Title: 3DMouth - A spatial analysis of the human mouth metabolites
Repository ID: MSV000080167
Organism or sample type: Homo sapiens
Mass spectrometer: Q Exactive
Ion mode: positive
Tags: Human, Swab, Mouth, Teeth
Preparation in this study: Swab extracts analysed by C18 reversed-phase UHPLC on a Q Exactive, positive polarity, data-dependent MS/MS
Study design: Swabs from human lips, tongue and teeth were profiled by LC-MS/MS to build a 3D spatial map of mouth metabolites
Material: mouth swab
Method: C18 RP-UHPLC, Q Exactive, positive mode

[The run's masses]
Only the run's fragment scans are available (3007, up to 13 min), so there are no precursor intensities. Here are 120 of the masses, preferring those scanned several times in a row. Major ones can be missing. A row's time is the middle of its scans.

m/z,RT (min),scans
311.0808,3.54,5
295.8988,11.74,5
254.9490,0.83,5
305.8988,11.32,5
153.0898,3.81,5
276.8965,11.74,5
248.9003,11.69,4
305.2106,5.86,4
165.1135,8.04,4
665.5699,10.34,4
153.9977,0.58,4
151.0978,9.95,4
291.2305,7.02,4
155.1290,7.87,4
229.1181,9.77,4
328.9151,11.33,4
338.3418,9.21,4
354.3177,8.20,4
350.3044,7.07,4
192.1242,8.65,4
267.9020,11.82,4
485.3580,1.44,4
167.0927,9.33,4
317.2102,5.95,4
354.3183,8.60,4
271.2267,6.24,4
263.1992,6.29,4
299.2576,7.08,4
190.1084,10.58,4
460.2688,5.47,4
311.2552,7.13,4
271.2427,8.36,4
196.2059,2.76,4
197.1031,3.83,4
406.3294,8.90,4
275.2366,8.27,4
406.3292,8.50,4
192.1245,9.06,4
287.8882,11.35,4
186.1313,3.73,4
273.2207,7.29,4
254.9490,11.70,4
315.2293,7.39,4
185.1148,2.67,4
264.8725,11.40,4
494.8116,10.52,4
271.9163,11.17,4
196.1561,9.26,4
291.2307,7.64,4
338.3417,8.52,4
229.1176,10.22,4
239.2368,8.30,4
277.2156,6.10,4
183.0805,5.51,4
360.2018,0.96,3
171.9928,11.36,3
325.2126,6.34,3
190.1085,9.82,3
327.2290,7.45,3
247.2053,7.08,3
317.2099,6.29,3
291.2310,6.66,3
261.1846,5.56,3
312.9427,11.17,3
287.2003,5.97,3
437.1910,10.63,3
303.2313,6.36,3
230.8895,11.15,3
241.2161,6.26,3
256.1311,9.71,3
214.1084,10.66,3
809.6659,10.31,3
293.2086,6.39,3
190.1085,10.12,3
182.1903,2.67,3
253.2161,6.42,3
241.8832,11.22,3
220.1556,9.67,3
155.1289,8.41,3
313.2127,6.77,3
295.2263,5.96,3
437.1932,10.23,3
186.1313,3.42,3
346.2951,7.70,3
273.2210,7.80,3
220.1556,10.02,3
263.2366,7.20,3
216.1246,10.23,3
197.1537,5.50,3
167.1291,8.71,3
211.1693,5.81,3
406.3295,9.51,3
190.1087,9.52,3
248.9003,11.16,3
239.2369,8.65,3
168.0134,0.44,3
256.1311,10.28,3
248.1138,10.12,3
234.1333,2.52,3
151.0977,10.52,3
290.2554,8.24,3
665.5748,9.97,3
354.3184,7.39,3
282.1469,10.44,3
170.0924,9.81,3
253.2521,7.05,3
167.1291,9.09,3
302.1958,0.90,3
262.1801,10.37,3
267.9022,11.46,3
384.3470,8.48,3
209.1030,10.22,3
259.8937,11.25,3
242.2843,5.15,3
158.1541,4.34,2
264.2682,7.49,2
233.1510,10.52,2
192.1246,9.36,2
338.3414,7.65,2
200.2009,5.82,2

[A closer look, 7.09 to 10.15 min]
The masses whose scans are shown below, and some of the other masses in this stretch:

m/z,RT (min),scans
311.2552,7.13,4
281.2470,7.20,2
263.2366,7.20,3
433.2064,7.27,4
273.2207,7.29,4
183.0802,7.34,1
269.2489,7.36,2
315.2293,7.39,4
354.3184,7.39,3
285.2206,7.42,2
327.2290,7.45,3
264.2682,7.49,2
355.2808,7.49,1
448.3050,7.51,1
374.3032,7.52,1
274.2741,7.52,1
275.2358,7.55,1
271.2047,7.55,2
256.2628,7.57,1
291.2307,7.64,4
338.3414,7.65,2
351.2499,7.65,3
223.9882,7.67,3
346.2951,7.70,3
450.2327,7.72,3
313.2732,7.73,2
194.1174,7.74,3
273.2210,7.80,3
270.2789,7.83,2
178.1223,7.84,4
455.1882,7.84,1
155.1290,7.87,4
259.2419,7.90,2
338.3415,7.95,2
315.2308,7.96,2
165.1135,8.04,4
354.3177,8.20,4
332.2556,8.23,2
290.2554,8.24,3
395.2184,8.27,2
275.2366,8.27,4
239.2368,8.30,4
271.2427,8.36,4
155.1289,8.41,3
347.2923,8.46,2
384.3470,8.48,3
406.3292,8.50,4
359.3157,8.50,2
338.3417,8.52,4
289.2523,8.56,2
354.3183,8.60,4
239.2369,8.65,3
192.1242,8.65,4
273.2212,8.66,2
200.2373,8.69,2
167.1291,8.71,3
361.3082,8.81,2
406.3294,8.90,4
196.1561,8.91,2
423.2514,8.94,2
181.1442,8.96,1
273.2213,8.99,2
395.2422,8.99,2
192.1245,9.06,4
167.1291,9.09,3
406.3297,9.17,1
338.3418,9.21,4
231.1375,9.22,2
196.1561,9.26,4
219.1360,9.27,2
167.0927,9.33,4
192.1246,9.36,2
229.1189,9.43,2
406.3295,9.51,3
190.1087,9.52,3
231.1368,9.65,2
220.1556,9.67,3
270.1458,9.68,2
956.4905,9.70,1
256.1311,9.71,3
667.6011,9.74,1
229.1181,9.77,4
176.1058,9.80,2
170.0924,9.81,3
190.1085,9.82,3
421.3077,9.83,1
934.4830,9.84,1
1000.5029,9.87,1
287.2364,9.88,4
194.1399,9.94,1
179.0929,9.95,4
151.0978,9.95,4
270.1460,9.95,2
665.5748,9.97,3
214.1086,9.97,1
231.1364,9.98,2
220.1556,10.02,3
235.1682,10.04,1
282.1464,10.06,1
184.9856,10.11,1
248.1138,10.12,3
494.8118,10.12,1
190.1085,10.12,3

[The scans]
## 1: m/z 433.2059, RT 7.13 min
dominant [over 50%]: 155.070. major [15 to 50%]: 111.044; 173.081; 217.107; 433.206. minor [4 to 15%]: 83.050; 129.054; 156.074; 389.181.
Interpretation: Tentatively 1,4,7,14,17,20-hexaoxacyclohexacosane-8,13,21,26-tetrone, O=C1CCCCC(=O)OCCOCCOC(=O)CCCCC(=O)OCCOCCO1 (C20H32O10, [M+H]+). Likely class: Carboxylic acids and derivatives.
Structure candidates for C20H32O10 [M+H]+, most likely first:
1,4,7,14,17,20-hexaoxacyclohexacosane-8,13,21,26-tetrone, O=C1CCCCC(=O)OCCOCCOC(=O)CCCCC(=O)OCCOCCO1: 0.67
none of these: 0.33
Peak assignments:
83.050 = C5H7O+
111.044 = C6H7O2+
129.054 = C6H9O3+
155.070 = C8H11O3+
173.081 = C8H13O4+
217.107 = C10H17O5+
389.181 = C18H29O9+ (loss of C2H4O)
433.206 = C20H33O10+ precursor

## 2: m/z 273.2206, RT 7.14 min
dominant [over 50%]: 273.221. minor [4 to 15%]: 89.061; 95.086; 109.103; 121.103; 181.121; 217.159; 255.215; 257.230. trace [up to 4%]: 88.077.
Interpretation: Ion formula probably C19H29O+.

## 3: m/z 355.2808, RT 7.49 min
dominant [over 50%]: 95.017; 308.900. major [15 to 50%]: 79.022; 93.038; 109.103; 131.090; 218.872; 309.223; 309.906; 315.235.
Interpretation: No confident formula. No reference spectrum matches.

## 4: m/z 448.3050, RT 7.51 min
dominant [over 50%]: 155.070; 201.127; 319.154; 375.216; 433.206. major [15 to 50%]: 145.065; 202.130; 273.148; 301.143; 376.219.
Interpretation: Likely formula C26H38O5 ([M+NH4]+, ion C26H42NO5+).
Peak assignments:
145.065 = C10H9O+
155.070 = C8H11O3+
201.127 = C14H17O+
273.148 = C17H21O3+
319.154 = C18H23O5+
375.216 = C22H31O5+ (loss of C4H11N)

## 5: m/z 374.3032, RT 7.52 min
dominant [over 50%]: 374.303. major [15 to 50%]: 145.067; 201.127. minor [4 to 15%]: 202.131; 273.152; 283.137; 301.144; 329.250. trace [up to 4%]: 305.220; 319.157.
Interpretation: Ion formula C22H41NNaO2+; adduct and structure open. This ion alone may not settle the call.

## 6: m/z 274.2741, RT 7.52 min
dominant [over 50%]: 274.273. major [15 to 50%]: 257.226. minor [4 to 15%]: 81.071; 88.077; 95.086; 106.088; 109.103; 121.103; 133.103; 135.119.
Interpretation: Ion formula C16H36NO2+; adduct and structure open. A better scan would help confirm this.

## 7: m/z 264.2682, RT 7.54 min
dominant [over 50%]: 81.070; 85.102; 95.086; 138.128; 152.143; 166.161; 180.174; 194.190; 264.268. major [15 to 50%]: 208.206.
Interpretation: Likely formula C18H33N ([M+H]+, ion C18H34N+). Likely class: Organonitrogen compounds.
Peak assignments:
81.070 = C6H9+
85.102 = C6H13+
95.086 = C7H11+
138.128 = C9H16N+
152.143 = C10H18N+
180.174 = C12H22N+ (loss of C6H12)
194.190 = C13H24N+ (loss of C5H10)
208.206 = C14H26N+ (loss of C4H8)
264.268 = C18H34N+ precursor

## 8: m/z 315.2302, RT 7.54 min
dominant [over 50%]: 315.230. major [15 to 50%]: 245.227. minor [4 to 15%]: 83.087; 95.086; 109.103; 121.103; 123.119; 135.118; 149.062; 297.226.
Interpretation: Ion formula probably C19H32NaO2+. This ion alone may not settle the call.

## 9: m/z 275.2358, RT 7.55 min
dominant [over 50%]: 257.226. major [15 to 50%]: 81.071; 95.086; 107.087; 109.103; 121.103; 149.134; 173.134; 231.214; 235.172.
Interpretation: Losses from the precursor: H2O to 257.226. By mass alone: 95.086 C7H11+. No confident formula. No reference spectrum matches.

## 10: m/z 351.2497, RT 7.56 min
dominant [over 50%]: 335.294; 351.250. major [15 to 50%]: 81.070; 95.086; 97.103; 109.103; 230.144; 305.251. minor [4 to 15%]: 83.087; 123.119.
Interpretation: Ion formula probably C19H36NaO4+. A better scan would help confirm this.

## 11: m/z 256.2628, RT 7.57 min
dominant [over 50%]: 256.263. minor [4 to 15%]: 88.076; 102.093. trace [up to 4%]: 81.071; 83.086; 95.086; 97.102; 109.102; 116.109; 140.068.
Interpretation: Likely formula C16H33NO ([M+H]+, ion C16H34NO+).
Peak assignments:
81.071 = C6H9+
83.086 = C6H11+
88.076 = C4H10NO+
95.086 = C7H11+
97.102 = C7H13+
109.102 = C8H13+
256.263 = C16H34NO+ precursor

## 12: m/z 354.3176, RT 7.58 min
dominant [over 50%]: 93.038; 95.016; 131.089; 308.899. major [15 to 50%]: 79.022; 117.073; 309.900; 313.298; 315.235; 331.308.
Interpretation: No confident formula. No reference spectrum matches.

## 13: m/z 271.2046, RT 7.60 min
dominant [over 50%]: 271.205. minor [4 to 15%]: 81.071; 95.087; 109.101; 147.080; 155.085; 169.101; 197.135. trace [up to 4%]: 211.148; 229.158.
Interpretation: Losses from the precursor: C3H6 to 229.158. By mass alone: 169.101 C13H13+, 155.085 C12H11+, 109.101 C8H13+. Tentative formulas, best first: C19H27O+, score 0.25. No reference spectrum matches.

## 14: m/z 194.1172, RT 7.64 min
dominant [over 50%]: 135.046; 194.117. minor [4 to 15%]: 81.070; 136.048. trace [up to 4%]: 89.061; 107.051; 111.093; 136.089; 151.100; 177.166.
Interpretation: Ion formula probably C11H16NO2+.

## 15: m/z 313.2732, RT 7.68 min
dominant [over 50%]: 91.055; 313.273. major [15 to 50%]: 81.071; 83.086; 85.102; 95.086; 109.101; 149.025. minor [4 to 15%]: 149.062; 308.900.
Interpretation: Ion formula probably C19H37O3+. A better scan would help confirm this.
Peak assignments:
83.086 = C6H11+
85.102 = C6H13+
91.055 = C7H7+
95.086 = C7H11+
109.101 = C8H13+
313.273 = C19H37O3+ precursor

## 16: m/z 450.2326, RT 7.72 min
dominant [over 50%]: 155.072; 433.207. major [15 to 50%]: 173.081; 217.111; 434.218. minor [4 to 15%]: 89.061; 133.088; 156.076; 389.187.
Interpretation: Ion formula C20H36NO10+; adduct and structure open. This ion alone may not settle the call.
Peak assignments:
89.061 = C4H9O2+
173.081 = C8H13O4+
217.111 = C13H15NO2+•
433.207 = C20H33O10+ (loss of NH3)
434.218 = C20H34O10+•

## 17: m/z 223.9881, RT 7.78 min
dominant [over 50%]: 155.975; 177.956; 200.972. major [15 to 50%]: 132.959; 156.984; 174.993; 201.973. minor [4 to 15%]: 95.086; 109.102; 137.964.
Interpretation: Likely inorganic or metal-containing ion.

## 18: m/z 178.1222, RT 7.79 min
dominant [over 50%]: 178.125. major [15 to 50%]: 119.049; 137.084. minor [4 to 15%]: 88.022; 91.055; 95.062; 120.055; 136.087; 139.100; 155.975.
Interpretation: Losses from the precursor: C3H9N to 119.049. By mass alone: 136.087 C7H10N3+, 91.055 C7H7+. Tentative formulas, best first: C11H16NO+, score 0.36. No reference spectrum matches.

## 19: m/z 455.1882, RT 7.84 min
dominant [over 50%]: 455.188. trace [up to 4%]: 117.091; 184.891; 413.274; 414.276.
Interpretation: Ion formula C20H32NaO10+; adduct and structure open. This ion alone may not settle the call.

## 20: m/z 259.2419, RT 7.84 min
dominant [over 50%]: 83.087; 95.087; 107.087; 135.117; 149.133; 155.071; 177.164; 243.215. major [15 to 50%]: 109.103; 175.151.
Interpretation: Ion formula C19H31+; adduct and structure open. A better scan would help confirm this.

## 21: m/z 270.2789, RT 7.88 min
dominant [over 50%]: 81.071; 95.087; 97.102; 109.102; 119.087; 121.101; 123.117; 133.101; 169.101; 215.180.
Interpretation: By mass alone: 97.102 C7H13+. No confident formula. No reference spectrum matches.

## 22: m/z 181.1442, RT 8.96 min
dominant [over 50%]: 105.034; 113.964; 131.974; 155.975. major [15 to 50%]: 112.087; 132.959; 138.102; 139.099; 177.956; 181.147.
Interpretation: Ion formula probably C9H17N4+. This spectrum alone may not be enough to confirm it. Some main peaks are unassigned, so the spectrum may be mixed.

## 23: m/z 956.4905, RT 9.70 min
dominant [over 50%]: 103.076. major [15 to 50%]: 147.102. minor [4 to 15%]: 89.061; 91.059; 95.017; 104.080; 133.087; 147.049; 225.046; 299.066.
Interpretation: By mass alone: 133.087 C6H13O3+, 103.076 C5H11O2+. No confident formula. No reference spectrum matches.

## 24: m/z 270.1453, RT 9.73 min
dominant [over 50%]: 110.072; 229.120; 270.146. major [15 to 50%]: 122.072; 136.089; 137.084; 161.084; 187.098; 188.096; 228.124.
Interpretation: By mass alone: 122.072 C6H8N3+. Tentative formulas, best first: C12H20N3O4+, score 0.19. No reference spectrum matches.

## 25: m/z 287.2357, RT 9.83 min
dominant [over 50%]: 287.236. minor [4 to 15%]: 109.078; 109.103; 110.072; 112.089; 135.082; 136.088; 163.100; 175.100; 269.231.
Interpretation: Ion formula C20H31O+; adduct and structure open. A better scan would help confirm this.

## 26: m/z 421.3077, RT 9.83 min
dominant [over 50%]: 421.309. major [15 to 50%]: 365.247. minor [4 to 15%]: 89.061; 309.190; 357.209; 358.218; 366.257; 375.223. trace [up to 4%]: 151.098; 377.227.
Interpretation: Losses from the precursor: C4H8 to 365.247. No confident formula. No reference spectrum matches.

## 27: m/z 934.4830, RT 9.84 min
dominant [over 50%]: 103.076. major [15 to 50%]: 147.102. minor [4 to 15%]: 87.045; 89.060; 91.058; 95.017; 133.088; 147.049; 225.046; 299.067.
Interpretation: By mass alone: 103.076 C5H11O2+, 89.060 C4H9O2+. No confident formula. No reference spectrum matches.

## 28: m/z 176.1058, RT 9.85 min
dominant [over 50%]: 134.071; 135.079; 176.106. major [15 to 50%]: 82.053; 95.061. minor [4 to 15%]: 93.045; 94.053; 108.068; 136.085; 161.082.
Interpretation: By mass alone: 134.071 C7H8N3+. No confident formula. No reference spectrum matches.

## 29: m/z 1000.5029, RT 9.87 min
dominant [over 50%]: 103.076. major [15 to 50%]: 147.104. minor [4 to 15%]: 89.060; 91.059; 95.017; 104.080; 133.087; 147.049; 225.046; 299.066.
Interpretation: By mass alone: 103.076 C5H11O2+, 89.060 C4H9O2+. No confident formula. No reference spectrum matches.

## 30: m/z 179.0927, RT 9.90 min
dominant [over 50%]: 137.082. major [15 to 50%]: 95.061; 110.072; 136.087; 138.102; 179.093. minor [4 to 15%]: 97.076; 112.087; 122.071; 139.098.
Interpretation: Likely formula C8H10N4O ([M+H]+, ion C8H11N4O+).
Peak assignments:
95.061 = C5H7N2+ (loss of C3H4N2O)
97.076 = C5H9N2+ (loss of C3H2N2O)
110.072 = C5H8N3+ (loss of C3H3NO)
112.087 = C5H10N3+ (loss of C3HNO)
122.071 = C6H8N3+ (loss of C2H3NO)
136.087 = C7H10N3+ (loss of HNCO)
137.082 = C6H9N4+ (loss of C2H2O)
179.093 = C8H11N4O+ precursor

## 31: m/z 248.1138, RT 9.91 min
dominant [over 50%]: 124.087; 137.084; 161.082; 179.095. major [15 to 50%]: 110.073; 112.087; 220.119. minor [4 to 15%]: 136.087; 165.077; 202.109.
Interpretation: Ion formula probably C11H14N5O2+.
Peak assignments:
112.087 = C5H10N3+
124.087 = C6H10N3+
136.087 = C7H10N3+
137.084 = C8H11NO+•
161.082 = C8H9N4+ (loss of C3H5NO2)
165.077 = C7H9N4O+ (loss of C4H5NO)
202.109 = C10H12N5+ (loss of CH2O2)
220.119 = C10H14N5O+ (loss of CO)

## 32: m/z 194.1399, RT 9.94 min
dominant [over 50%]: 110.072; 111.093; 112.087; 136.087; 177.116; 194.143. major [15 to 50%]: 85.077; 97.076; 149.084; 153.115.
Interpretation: By mass alone: 136.087 C7H10N3+, 112.087 C5H10N3+, 110.072 C5H8N3+, 97.076 C5H9N2+, 85.077 C4H9N2+. No confident formula. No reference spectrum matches.

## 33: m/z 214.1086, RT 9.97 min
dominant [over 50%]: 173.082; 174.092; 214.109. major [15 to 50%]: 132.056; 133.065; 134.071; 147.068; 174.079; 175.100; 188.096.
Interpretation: Ion formula C11H12N5+; adduct and structure open. A better scan would help confirm this.
Peak assignments:
132.056 = C7H6N3+ (loss of C4H6N2)
134.071 = C7H8N3+ (loss of C4H4N2)
173.082 = C9H9N4+ (loss of C2H3N)
174.079 = C8H8N5+ (loss of C3H4)
214.109 = C11H12N5+ precursor

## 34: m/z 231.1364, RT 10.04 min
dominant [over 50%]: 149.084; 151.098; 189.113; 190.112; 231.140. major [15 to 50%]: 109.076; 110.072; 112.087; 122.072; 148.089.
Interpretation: By mass alone: 122.072 C6H8N3+, 110.072 C5H8N3+, 109.076 C6H9N2+. No confident formula. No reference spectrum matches.

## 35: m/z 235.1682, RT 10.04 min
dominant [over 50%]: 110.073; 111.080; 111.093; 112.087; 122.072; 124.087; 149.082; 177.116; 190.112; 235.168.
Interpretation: Losses from the precursor: C2H7N to 190.112. By mass alone: 124.087 C6H10N3+, 122.072 C6H8N3+. No confident formula. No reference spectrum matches.

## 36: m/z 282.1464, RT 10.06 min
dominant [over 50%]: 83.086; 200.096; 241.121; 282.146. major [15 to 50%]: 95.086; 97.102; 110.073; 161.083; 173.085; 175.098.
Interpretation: By mass alone: 97.102 C7H13+, 95.086 C7H11+, 83.086 C6H11+. Tentative formulas, best first: C11H25NO5P+, score 0.40. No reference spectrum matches.

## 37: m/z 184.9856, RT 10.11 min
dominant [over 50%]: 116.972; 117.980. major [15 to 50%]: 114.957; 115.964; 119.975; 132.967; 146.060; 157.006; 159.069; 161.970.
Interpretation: Likely inorganic or metal-containing ion.

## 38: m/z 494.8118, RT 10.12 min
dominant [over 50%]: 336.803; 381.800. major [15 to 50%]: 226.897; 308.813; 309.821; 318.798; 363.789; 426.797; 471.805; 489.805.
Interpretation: Likely inorganic or metal-containing ion.

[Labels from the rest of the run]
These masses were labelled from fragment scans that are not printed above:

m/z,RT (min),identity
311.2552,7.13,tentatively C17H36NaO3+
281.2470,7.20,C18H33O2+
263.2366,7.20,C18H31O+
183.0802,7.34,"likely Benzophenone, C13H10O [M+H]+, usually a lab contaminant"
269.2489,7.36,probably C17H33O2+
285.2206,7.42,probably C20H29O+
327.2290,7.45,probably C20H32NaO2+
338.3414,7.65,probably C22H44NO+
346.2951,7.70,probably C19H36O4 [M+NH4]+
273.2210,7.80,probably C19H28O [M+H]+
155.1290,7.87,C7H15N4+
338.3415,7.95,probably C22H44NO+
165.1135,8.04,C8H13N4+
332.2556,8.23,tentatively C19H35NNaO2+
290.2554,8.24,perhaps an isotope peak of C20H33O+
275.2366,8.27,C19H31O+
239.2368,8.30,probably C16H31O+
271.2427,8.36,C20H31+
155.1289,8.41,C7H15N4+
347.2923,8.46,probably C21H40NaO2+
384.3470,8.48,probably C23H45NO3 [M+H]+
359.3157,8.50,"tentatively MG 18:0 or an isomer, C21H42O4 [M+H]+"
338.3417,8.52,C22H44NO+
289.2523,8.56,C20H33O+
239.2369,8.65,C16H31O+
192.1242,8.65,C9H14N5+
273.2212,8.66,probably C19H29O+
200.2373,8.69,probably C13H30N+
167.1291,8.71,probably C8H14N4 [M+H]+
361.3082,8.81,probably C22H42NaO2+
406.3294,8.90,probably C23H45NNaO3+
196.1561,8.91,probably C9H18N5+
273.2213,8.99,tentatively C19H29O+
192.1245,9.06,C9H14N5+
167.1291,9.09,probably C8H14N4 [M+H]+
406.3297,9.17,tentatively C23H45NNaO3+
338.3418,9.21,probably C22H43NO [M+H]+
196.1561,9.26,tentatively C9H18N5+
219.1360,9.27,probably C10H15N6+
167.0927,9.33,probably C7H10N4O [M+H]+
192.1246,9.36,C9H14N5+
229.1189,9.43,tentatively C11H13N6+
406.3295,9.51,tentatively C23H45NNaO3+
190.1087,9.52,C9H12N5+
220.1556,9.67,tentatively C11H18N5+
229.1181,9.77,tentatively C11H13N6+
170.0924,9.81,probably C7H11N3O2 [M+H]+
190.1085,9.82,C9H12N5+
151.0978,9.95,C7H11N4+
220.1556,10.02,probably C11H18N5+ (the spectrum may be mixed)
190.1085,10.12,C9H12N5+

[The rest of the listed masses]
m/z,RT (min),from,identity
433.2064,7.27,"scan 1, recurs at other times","tentatively 1,4,7,14,17,20-hexaoxacyclohexacosane-8,13,21,26-tetrone, C20H32O10 [M+H]+, usually a lab contaminant (perhaps background, or a peak's tail)"
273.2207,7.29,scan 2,tentatively C19H29O+
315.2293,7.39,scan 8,tentatively C19H32NaO2+
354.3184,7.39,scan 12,unlabelled
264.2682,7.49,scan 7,probably C18H33N [M+H]+
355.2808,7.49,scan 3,unlabelled
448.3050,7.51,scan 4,probably C26H38O5 [M+NH4]+
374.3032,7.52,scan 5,probably C22H41NNaO2+
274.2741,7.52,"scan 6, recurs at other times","probably C16H36NO2+ (perhaps background, or a peak's tail)"
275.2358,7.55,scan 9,unlabelled
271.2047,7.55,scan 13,unlabelled
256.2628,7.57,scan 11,probably C16H33NO [M+H]+
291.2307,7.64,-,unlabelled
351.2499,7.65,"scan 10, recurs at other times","tentatively C19H36NaO4+ (perhaps background, or a peak's tail)"
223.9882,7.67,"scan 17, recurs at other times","probably an inorganic or metal-containing ion (perhaps background, or a peak's tail)"
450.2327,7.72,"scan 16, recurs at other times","probably C20H36NO10+ (perhaps background, or a peak's tail)"
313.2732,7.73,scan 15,tentatively C19H37O3+
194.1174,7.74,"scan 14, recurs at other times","tentatively C11H16NO2+ (perhaps background, or a peak's tail)"
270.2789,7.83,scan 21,unlabelled
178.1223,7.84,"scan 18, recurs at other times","unlabelled (perhaps background, or a peak's tail)"
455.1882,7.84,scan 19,probably C20H32NaO10+
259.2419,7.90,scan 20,probably C19H31+
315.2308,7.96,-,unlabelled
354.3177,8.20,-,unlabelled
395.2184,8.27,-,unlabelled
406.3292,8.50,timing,probably [M+Na]+ of the molecule that gives 384.3470 (C23H45NO3)
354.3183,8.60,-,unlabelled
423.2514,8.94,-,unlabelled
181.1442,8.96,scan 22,tentatively C9H17N4+ (the spectrum may be mixed)
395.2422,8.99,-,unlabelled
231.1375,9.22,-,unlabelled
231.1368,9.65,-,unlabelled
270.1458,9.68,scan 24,unlabelled
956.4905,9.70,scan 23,unlabelled
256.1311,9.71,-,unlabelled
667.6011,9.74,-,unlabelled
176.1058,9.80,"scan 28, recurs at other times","unlabelled (perhaps background, or a peak's tail)"
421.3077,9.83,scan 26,unlabelled
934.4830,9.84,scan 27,unlabelled
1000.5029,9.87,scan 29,unlabelled
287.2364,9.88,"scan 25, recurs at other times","probably C20H31O+ (perhaps background, or a peak's tail)"
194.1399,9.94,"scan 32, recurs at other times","unlabelled (perhaps background, or a peak's tail)"
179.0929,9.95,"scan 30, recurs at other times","probably C8H10N4O [M+H]+ (perhaps background, or a peak's tail)"
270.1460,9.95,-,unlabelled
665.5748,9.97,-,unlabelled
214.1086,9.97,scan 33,probably C11H12N5+
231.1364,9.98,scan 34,unlabelled
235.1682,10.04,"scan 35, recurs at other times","unlabelled (perhaps background, or a peak's tail)"
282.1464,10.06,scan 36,unlabelled
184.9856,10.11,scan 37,probably an inorganic or metal-containing ion
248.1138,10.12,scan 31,tentatively C11H14N5O2+
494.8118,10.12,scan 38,probably an inorganic or metal-containing ion

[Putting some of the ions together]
- At 8.48 min, 2 masses probably come from one molecule, C23H45NO3: 384.3470 [M+H]+ and 406.3292 [M+Na]+.